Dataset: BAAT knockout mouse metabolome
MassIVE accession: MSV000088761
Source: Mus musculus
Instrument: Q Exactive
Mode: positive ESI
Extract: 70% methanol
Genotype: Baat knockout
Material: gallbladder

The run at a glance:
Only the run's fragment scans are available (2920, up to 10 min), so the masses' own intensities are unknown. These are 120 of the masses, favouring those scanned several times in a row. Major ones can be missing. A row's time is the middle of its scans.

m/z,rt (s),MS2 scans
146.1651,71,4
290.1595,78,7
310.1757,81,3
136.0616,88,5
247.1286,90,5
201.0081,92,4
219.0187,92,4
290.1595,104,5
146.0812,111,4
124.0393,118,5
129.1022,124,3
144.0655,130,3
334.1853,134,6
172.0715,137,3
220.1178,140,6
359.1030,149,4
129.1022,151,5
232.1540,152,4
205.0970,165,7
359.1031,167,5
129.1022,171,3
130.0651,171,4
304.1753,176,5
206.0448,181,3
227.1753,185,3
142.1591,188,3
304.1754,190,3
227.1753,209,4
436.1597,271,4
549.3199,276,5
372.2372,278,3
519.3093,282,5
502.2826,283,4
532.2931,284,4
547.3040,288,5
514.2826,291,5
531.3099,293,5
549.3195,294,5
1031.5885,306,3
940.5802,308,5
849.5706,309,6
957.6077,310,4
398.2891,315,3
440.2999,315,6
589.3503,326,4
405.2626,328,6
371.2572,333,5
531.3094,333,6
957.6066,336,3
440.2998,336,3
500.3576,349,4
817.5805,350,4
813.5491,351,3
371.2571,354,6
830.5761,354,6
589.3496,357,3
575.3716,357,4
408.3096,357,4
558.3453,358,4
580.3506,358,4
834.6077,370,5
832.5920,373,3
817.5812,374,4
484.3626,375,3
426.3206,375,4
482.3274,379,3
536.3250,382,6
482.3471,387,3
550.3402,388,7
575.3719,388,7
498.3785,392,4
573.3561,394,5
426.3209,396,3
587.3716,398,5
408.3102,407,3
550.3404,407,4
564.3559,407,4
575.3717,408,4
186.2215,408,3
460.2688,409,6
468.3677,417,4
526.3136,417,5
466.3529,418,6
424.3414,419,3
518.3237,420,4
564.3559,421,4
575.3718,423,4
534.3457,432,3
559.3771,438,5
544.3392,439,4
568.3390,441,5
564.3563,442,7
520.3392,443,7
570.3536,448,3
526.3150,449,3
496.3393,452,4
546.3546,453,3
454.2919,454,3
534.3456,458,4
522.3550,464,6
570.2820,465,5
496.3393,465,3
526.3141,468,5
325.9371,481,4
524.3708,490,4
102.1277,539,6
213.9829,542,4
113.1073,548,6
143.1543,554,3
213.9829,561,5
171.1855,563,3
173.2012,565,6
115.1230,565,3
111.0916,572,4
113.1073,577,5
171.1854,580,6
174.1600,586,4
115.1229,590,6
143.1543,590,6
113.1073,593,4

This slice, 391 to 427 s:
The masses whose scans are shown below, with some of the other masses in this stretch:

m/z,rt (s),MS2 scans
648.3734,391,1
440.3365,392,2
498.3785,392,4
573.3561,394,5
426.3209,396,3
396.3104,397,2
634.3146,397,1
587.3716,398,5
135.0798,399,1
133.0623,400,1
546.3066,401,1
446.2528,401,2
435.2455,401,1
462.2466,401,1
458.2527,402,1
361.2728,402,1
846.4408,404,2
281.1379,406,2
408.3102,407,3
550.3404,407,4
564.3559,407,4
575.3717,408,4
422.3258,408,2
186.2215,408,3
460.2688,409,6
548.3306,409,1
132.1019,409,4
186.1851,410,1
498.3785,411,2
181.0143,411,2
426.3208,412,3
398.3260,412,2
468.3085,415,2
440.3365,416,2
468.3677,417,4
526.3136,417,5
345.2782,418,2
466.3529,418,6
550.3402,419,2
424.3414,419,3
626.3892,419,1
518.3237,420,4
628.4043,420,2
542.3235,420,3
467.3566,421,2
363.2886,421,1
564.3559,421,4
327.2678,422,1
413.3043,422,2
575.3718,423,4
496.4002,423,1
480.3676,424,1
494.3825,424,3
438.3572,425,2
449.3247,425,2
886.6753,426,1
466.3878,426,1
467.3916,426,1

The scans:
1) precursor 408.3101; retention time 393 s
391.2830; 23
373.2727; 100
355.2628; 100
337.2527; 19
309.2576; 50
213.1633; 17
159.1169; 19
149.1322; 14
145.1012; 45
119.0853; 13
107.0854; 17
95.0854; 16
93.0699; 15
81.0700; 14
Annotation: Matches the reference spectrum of 12-Ketolithocholic acid. Formula C24H38O4, ion [M+NH4]+, structure CC(CCC(=O)O)C1CCC2C3CCC4CC(O)CCC4(C)C3CC(=O)C12C. Compound class: Lipids and lipid-like molecules / Steroids and steroid derivatives.
Annotated peaks: 391.2830 = C24H39O4+ (loss of NH3); 373.2727 = C24H37O3+ (loss of H2O + NH3); 355.2628 = C24H35O2+ (loss of 2 H2O + NH3); 337.2527 = C24H33O+; 309.2576 = C23H33+; 213.1633 = C16H21+; 159.1169 = C12H15+; 149.1322 = C11H17+; 145.1012 = C11H13+; 119.0853 = C9H11+; 107.0854 = C8H11+; 95.0854 = C7H11+; 93.0699 = C7H9+; 81.0700 = C6H9+

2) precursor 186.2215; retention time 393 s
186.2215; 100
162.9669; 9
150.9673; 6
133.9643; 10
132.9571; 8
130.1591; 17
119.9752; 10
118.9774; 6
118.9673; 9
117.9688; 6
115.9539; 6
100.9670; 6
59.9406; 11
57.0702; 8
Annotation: The ion is C12H28N+.

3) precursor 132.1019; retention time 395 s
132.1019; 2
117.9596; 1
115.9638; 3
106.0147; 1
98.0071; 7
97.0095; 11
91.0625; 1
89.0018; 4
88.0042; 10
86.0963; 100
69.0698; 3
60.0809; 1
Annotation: C6H14NO2+; most likely C6H13NO2 as [M+H]+. No structure assigned. (p = 1.00). Likely class: Carboxylic acids and derivatives.
Annotated peaks: 132.1019 = C6H14NO2+ (precursor); 86.0963 = C5H12N+ (loss of CH2O2)
Candidates for C6H13NO2 [M+H]+, with the chance of each: Leucine, CC(C)CC(N)C(=O)O 0.13; Isoleucine, CCC(C)C(N)C(=O)O 0.06; Norleucine, CCCCC(N)C(=O)O 0.04; not listed 0.77

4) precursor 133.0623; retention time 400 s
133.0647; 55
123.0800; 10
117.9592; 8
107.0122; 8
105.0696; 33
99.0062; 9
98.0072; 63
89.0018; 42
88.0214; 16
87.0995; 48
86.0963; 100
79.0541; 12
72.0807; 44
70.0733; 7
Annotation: Low-mass fragments fit 79.0541 C6H7+. Formula: undetermined. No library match.

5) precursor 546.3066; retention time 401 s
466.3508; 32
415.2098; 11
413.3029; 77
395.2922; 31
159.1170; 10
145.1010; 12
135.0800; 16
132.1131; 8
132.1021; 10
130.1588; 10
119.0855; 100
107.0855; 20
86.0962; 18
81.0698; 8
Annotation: Ion formula probably C27H48NO8S+. A better scan would help confirm this. (p = 0.57).
Annotated peaks: 466.3508 = C27H48NO5+ (loss of SO3); 159.1170 = C12H15+; 145.1010 = C11H13+; 135.0800 = C9H11O+; 119.0855 = C9H11+; 107.0855 = C8H11+; 81.0698 = C6H9+

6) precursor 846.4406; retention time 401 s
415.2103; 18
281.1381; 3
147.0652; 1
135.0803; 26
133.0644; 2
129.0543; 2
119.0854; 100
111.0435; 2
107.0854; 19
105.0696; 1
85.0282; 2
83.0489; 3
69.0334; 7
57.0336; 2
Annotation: [2M+NH4]+ of C24H30O6; a weak lead is Eplerenone, COC(=O)C1CC2=CC(=O)CCC2(C)C23OC2CC2(C)C(CCC24CCC(=O)O4)C13 or something close to it. This ion alone may not settle the call. (p = 0.51).
Annotated peaks: 415.2103 = C24H31O6+; 135.0803 = C9H11O+; 119.0854 = C9H11+; 107.0854 = C8H11+; 69.0334 = C4H5O+

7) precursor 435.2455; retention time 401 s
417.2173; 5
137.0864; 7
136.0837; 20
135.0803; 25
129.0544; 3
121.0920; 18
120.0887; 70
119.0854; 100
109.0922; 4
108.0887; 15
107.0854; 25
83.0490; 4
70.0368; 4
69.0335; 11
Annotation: Low-mass fragments fit 135.0803 C9H11O+, 119.0854 C9H11+, 107.0854 C8H11+, 69.0335 C4H5O+. Tentative formulas, best first: C18H35N4O8+, score 0.14. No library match.

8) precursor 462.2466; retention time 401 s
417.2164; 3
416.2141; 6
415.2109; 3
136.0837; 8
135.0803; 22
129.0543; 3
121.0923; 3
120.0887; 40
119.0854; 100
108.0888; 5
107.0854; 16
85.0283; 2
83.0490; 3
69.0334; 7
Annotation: Low-mass fragments fit 135.0803 C9H11O+, 119.0854 C9H11+, 107.0854 C8H11+, 69.0334 C4H5O+. Formula: undetermined. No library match.

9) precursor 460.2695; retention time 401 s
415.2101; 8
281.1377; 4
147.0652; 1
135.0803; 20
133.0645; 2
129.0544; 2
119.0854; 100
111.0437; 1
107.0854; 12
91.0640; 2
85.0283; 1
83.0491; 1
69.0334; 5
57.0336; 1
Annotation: Ion formula probably C26H38NO6+. A better scan would help confirm this. (p = 0.68).
Annotated peaks: 415.2101 = C24H31O6+ (loss of C2H7N); 281.1377 = C15H21O5+; 135.0803 = C9H11O+; 119.0854 = C9H11+; 107.0854 = C8H11+; 69.0334 = C4H5O+

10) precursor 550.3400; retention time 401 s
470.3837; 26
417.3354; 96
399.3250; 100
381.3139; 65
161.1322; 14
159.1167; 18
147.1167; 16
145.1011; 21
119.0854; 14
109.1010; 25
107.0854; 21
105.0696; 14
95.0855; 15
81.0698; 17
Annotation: The ion is C27H52NO8S+.

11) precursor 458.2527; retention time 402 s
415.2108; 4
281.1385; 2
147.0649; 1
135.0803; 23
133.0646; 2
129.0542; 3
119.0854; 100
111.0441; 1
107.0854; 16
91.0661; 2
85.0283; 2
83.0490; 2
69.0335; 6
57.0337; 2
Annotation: Tentative formulas, best first: C26H36NO6+, score 0.87. Assuming C26H36NO6+: assigned product ions: 135.0803 C9H11O+, 119.0854 C9H11+, 107.0854 C8H11+, 69.0335 C4H5O+. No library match.

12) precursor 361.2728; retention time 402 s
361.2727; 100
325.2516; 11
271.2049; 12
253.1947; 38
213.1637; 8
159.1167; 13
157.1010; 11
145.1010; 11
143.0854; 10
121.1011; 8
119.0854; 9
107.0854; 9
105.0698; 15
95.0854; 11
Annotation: Level 3: related to the [M+H]+ ion of Dihydrotestosterone, CC12CCC3C(CCC4CC(=O)CCC43C)C1CCC2O, with +C4H6O (+70.0419 Da). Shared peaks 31, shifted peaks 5. That gives C23H36O3 ([M+H]+). The scaffold is a hypothesis.
Annotated peaks: 361.2727 = C23H37O3+ (precursor); 325.2516 = C23H33O+ (loss of 2 H2O); 271.2049 = C19H27O+ (loss of C4H10O2); 213.1637 = C16H21+; 159.1167 = C12H15+; 157.1010 = C12H13+; 145.1010 = C11H13+; 143.0854 = C11H11+; 121.1011 = C9H13+; 119.0854 = C9H11+; 107.0854 = C8H11+; 105.0698 = C8H9+; 95.0854 = C7H11+

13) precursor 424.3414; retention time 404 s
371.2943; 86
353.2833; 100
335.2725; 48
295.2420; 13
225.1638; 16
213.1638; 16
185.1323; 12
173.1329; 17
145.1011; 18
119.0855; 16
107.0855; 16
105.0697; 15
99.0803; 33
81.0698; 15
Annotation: Level 3: related to the [M+NH4]+ ion of trihydroxycholestanoic acid, CC(CCCC(C)C1CCC2C3C(O)CC4CC(O)CCC4(C)C3CC(O)C12C)C(=O)O, with -C2H4O (-44.0262 Da). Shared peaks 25, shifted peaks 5. Ion C25H46NO4+, neutral C25H42O4. Treat the relationship as a lead only.
Annotated peaks: 371.2943 = C25H39O2+ (loss of 2 H2O + NH3); 353.2833 = C25H37O+; 335.2725 = C25H35+; 225.1638 = C17H21+; 213.1638 = C16H21+; 185.1323 = C14H17+; 173.1329 = C13H17+; 145.1011 = C11H13+; 119.0855 = C9H11+; 107.0855 = C8H11+; 105.0697 = C8H9+; 81.0698 = C6H9+

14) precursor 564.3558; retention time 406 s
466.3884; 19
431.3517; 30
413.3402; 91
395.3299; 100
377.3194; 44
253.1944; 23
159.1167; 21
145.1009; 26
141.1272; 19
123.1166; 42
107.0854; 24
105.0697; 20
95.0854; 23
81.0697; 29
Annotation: C28H54NO8S+; most likely C28H50O8S as [M+NH4]+. No structure assigned. (p = 0.85). Likely class: Steroids and steroid derivatives.
Annotated peaks: 466.3884 = C28H52NO4+ (loss of H2O4S); 253.1944 = C19H25+; 159.1167 = C12H15+; 145.1009 = C11H13+; 141.1272 = C9H17O+; 123.1166 = C9H15+; 107.0854 = C8H11+; 105.0697 = C8H9+; 95.0854 = C7H11+; 81.0697 = C6H9+
Candidates for C28H50O8S [M+NH4]+, with the chance of each: CC(CCC(C)(O)C(C)(C)OS(=O)(=O)O)C1CCC2C3C(O)CC4CC(O)CCC4(C)C3CC(O)C12C (in silico) 0.13; not listed 0.87

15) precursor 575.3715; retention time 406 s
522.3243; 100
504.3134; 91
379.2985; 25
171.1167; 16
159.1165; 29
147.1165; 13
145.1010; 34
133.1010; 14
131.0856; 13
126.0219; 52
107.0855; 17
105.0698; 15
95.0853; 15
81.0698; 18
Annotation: [M+NH4]+ of C29H51NO7S; a weak lead is CC(CCCC(C)C1CCC2C3C(O)CC4CC(O)CCC4(C)C3CC(O)C12C)C(=O)NCCS(=O)(=O)O or something close to it. (p = 0.53). Likely class: Steroids and steroid derivatives.
Annotated peaks: 522.3243 = C29H48NO5S+ (loss of 2 H2O + NH3); 504.3134 = C29H46NO4S+; 171.1167 = C13H15+; 159.1165 = C12H15+; 147.1165 = C11H15+; 145.1010 = C11H13+; 133.1010 = C10H13+; 131.0856 = C10H11+; 126.0219 = C2H8NO3S+; 107.0855 = C8H11+; 105.0698 = C8H9+; 95.0853 = C7H11+; 81.0698 = C6H9+
Candidates for C29H51NO7S [M+NH4]+, with the chance of each: CC(CCCC(C)C1CCC2C3C(O)CC4CC(O)CCC4(C)C3CC(O)C12C)C(=O)NCCS(=O)(=O)O 0.27; CC(CCCC(C)C1CCC2C3C(O)CC4CC(O)CC(O)C4(C)C3CCC12C)C(=O)NCCS(=O)(=O)O 0.03; not listed 0.70

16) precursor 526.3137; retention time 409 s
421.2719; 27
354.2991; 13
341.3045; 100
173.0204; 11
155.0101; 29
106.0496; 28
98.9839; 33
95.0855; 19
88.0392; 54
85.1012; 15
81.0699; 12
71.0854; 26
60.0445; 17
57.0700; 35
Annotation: Tentatively the lipid LPS 18:0 (C24H48NO9P, [M+H]+). (p = 0.69).
Annotated peaks: 421.2719 = C21H42O6P+; 354.2991 = C21H40NO3+; 341.3045 = C21H41O3+; 173.0204 = C3H10O6P+; 155.0101 = C3H8O5P+; 106.0496 = C3H8NO3+; 98.9839 = H4O4P+; 95.0855 = C7H11+; 88.0392 = C3H6NO2+; 85.1012 = C6H13+; 81.0699 = C6H9+; 71.0854 = C5H11+; 60.0445 = C2H6NO+; 57.0700 = C4H9+

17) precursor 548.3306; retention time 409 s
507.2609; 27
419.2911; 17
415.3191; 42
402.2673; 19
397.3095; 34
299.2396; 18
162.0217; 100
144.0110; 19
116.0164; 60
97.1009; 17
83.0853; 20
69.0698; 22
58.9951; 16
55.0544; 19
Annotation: Ion formula probably C25H52NNaO8P+. This ion alone may not settle the call.

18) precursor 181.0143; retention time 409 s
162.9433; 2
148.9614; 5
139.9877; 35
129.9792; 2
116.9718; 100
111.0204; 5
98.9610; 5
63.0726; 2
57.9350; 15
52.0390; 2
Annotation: Likely inorganic or metal-containing ion. (p = 0.80)

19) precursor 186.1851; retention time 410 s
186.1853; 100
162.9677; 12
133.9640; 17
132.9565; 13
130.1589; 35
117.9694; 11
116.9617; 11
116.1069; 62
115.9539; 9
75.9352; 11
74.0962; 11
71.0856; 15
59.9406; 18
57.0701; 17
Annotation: C11H24NO+; most likely C11H23NO as [M+H]+. No structure assigned. (p = 0.90).
Annotated peaks: 186.1853 = C11H24NO+ (precursor); 130.1589 = C8H20N+ (loss of C3H4O); 116.1069 = C6H14NO+ (loss of C5H10); 74.0962 = C4H12N+; 71.0856 = C5H11+; 57.0701 = C4H9+
Candidates for C11H23NO [M+H]+, with the chance of each: N-octylpropanamide, CCCCCCCCNC(=O)CC 0.12; N-pentylhexanamide, CCCCCNC(=O)CCCCC 0.06; CCC(C)CNC(=O)C(C)C(C)C (in silico) 0.05; 3-methyl-N-(2-methylbutyl)pentanamide, CCC(C)CNC(=O)CC(C)CC 0.05; N-[(2S)-2-methylbutyl]hexanamide, CCCCCC(=O)NCC(C)CC 0.03; not listed 0.69

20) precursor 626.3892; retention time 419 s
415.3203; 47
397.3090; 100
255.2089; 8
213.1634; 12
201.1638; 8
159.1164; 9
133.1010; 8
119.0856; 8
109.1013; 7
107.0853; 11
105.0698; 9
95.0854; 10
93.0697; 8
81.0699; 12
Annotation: C33H56NO10+; most likely C33H52O10 as [M+NH4]+. No structure assigned. (p = 0.93). Likely class: Steroids and steroid derivatives.
Annotated peaks: 415.3203 = C27H43O3+; 397.3090 = C27H41O2+; 213.1634 = C16H21+; 201.1638 = C15H21+; 159.1164 = C12H15+; 133.1010 = C10H13+; 119.0856 = C9H11+; 109.1013 = C8H13+; 107.0853 = C8H11+; 105.0698 = C8H9+; 95.0854 = C7H11+; 93.0697 = C7H9+; 81.0699 = C6H9+

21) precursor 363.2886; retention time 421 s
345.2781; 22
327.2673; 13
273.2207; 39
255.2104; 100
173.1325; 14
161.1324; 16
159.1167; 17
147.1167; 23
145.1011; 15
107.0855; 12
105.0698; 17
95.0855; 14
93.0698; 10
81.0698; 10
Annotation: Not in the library, but it fragments like Tigogenin (CC1CCC2(OC1)OC1CC3C4CCC5CC(O)CCC5(C)C4CCC3(C)C1C2C) offset by -54.0470 = -C4H6. 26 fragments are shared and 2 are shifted. That gives C23H38O3 ([M+H]+). The formula is firmer than the structure.
Annotated peaks: 273.2207 = C19H29O+ (loss of C4H10O2); 173.1325 = C13H17+; 161.1324 = C12H17+; 159.1167 = C12H15+; 147.1167 = C11H15+; 145.1011 = C11H13+; 107.0855 = C8H11+; 105.0698 = C8H9+; 95.0855 = C7H11+; 93.0698 = C7H9+; 81.0698 = C6H9+

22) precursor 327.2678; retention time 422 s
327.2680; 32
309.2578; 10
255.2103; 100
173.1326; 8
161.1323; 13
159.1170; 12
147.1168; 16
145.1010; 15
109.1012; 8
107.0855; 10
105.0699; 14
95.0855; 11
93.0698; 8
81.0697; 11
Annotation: Appears at about the same time as scan 21, and together they fit one molecule, C23H38O3, as [M+H]+ there and [M+H-2H2O]+ here. That would make the ion C23H35O+.
Annotated peaks: 327.2680 = C23H35O+ (precursor); 309.2578 = C23H33+ (loss of H2O); 255.2103 = C19H27+ (loss of C4H8O); 173.1326 = C13H17+; 161.1323 = C12H17+; 159.1170 = C12H15+; 147.1168 = C11H15+; 145.1010 = C11H13+; 109.1012 = C8H13+; 107.0855 = C8H11+; 105.0699 = C8H9+; 95.0855 = C7H11+; 93.0698 = C7H9+; 81.0697 = C6H9+

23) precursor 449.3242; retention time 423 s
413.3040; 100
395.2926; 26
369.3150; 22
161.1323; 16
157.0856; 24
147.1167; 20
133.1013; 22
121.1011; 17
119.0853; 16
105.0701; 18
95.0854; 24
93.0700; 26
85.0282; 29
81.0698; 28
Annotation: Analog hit: cholic acid | CC(CCC(=O)O)C1CCC2C3C(O)CC4CC(O)CCC4(C)C3CC(O)C12C | [M+H-H2O]+ | delta +58.0419 | +C3H6O. (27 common, 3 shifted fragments) Ion formula C27H45O5+. The link is tentative.
Annotated peaks: 413.3040 = C27H41O3+ (loss of 2 H2O); 395.2926 = C27H39O2+ (loss of 3 H2O); 161.1323 = C12H17+; 157.0856 = C8H13O3+; 147.1167 = C11H15+; 133.1013 = C10H13+; 121.1011 = C9H13+; 119.0853 = C9H11+; 105.0701 = C8H9+; 95.0854 = C7H11+; 93.0700 = C7H9+; 81.0698 = C6H9+

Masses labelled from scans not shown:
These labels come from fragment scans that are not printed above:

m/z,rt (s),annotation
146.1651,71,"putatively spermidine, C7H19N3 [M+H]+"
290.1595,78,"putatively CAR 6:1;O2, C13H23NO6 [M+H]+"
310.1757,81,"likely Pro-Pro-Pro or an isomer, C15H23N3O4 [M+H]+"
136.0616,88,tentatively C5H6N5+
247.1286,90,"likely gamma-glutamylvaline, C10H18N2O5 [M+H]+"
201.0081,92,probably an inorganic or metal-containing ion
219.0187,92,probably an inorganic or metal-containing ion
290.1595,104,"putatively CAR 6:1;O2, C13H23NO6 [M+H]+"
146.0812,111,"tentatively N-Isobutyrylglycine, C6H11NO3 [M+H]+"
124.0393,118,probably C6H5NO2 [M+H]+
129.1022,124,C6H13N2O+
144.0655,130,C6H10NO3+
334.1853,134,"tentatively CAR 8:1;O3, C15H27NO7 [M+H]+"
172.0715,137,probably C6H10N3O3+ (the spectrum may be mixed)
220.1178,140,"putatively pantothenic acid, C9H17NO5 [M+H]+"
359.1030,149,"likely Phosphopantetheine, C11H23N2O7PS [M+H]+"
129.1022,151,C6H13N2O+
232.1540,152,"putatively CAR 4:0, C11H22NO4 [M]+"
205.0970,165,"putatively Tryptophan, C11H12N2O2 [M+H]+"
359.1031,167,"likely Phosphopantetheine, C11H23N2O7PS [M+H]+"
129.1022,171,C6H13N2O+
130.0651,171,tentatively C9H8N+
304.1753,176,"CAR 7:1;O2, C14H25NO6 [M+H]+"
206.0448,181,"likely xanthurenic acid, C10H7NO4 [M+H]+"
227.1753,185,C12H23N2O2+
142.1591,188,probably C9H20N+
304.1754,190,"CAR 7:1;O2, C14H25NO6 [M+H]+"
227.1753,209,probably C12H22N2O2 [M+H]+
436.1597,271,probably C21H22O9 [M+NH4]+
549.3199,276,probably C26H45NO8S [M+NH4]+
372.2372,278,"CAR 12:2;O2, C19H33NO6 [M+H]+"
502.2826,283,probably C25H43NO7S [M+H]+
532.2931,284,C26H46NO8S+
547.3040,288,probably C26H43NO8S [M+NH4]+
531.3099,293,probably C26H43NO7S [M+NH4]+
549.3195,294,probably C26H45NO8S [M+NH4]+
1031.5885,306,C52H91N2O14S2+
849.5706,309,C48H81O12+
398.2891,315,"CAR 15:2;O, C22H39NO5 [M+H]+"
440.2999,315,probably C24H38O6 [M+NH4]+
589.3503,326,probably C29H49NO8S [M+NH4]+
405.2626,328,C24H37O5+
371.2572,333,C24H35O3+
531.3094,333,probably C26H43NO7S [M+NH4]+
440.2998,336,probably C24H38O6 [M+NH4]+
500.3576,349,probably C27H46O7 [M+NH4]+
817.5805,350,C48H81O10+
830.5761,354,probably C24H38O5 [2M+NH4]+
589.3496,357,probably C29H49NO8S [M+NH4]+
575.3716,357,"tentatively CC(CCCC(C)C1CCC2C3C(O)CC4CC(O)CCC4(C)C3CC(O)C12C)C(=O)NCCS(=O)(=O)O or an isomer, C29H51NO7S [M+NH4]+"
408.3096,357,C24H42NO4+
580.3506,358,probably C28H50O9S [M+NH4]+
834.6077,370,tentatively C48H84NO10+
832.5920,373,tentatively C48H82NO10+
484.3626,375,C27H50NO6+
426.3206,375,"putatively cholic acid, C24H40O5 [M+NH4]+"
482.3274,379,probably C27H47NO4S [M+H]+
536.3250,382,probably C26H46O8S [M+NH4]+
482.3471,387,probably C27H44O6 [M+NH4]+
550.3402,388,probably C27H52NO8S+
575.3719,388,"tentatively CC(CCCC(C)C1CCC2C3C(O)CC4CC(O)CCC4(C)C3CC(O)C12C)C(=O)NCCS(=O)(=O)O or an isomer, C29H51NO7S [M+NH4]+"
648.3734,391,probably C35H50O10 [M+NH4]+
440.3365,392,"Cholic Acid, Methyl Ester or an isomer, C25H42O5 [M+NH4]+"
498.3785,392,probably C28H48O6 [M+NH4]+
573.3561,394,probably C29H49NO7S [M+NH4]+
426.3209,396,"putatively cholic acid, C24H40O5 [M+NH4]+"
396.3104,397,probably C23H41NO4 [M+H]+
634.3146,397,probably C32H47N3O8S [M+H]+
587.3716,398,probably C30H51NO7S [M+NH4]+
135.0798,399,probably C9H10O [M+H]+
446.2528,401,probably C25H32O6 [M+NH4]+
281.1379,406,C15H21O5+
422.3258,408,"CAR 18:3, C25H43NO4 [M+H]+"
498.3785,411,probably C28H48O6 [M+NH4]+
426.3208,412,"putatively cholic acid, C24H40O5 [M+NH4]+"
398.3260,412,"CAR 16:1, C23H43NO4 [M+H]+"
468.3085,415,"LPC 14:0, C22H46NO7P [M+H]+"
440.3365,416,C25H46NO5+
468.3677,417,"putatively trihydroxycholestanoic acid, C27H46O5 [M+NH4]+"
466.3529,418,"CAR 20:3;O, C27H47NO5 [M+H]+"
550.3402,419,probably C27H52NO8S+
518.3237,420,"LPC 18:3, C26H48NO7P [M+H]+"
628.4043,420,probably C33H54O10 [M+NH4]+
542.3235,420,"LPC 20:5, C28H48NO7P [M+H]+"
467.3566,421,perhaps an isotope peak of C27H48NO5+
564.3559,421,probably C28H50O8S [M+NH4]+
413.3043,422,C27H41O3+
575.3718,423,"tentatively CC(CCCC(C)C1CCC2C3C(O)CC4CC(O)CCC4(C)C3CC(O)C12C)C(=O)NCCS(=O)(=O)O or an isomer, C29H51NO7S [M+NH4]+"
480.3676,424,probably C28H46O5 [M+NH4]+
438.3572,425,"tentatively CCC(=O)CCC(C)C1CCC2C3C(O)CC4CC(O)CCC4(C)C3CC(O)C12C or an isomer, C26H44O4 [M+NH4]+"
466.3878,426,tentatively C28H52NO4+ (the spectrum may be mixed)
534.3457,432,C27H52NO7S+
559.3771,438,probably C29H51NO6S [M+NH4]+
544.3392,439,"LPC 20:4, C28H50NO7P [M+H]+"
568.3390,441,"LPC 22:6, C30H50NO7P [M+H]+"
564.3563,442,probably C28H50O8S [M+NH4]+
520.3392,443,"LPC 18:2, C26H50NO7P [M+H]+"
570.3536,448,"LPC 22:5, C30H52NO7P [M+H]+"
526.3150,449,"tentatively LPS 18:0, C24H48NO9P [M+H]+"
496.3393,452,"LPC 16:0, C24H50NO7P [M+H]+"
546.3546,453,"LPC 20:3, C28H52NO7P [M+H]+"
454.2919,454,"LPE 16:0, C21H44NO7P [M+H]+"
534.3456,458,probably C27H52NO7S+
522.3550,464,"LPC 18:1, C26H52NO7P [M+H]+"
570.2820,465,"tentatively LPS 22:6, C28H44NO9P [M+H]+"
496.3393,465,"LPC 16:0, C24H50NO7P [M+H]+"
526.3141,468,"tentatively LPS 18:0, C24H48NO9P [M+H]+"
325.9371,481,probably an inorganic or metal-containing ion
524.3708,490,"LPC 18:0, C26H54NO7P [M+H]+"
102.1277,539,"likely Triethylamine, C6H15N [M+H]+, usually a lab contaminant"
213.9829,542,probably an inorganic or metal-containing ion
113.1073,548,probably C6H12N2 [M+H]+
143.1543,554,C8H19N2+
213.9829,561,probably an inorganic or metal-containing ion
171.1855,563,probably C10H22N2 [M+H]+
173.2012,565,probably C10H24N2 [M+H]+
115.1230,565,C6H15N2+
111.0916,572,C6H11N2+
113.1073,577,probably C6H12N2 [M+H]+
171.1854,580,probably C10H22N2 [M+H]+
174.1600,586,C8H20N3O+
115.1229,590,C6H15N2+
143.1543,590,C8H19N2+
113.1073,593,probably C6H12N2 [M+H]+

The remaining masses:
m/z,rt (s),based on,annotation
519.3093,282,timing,probably [M+NH4]+ of the molecule that gives 502.2826 (C25H43NO7S)
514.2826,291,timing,probably [M+H-H2O]+ of the molecule that gives 549.3195 (C26H45NO8S)
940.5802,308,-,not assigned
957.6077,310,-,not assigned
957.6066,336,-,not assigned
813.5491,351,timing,probably [2M+H]+ of the molecule that gives 830.5761 (C24H38O5)
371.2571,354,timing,probably [M+H-2H2O]+ of the molecule that gives 830.5761 (C24H38O5)
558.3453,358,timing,probably [M+H]+ of the molecule that gives 575.3716 (C29H51NO7S)
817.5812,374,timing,probably [2M+H]+ of the molecule that gives 426.3206 (putatively cholic acid)
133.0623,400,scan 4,not assigned
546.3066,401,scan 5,tentatively C27H48NO8S+
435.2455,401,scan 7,not assigned
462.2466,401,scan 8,not assigned
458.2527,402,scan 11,not assigned
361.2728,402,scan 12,probably C23H36O3 [M+H]+
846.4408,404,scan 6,"tentatively Eplerenone or an isomer, C24H30O6 [2M+NH4]+"
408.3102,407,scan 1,"putatively 12-Ketolithocholic acid, C24H38O4 [M+NH4]+"
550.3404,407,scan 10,probably C27H52NO8S+
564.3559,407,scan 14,probably C28H50O8S [M+NH4]+
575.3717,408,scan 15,"tentatively CC(CCCC(C)C1CCC2C3C(O)CC4CC(O)CCC4(C)C3CC(O)C12C)C(=O)NCCS(=O)(=O)O or an isomer, C29H51NO7S [M+NH4]+"
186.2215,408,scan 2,probably C12H28N+
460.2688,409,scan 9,tentatively C26H38NO6+
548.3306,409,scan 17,tentatively C25H52NNaO8P+
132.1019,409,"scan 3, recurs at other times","probably C6H13NO2 [M+H]+ (perhaps background, or a peak's tail)"
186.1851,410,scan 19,probably C11H23NO [M+H]+
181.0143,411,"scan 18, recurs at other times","probably an inorganic or metal-containing ion (perhaps background, or a peak's tail)"
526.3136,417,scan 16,"tentatively LPS 18:0, C24H48NO9P [M+H]+"
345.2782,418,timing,probably [M+H-H2O]+ of the molecule that gives 363.2886 (C23H38O3)
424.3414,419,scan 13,probably C25H42O4 [M+NH4]+
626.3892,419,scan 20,probably C33H52O10 [M+NH4]+
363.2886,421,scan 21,probably C23H38O3 [M+H]+
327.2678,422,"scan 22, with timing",probably [M+H-2H2O]+ of the molecule that gives 363.2886 (C23H38O3)
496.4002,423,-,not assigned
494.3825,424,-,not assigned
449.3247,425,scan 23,C27H45O5+
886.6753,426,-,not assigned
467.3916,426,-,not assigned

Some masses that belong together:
- At 283 s, 2 masses probably come from one molecule, C25H43NO7S: 502.2826 [M+H]+ and 519.3093 [M+NH4]+.
- At 294 s, 2 masses probably come from one molecule, C26H45NO8S: 549.3195 [M+NH4]+ and 514.2826 [M+H-H2O]+.
- At 354 s, 3 masses probably come from one molecule, C24H38O5: 830.5761 [2M+NH4]+, 371.2571 [M+H-2H2O]+ and 813.5491 [2M+H]+.
- At 357 s, 2 masses probably come from one molecule, tentatively CC(CCCC(C)C1CCC2C3C(O)CC4CC(O)CCC4(C)C3CC(O)C12C)C(=O)NCCS(=O)(=O)O or an isomer (C29H51NO7S): 575.3716 [M+NH4]+ and 558.3453 [M+H]+.
- At 375 s, 2 masses probably come from one molecule, putatively cholic acid (C24H40O5): 426.3206 [M+NH4]+ and 817.5812 [2M+H]+.
- At 421 s, 3 masses probably come from one molecule, C23H38O3: 363.2886 [M+H]+, 345.2782 [M+H-H2O]+ and 327.2678 [M+H-2H2O]+.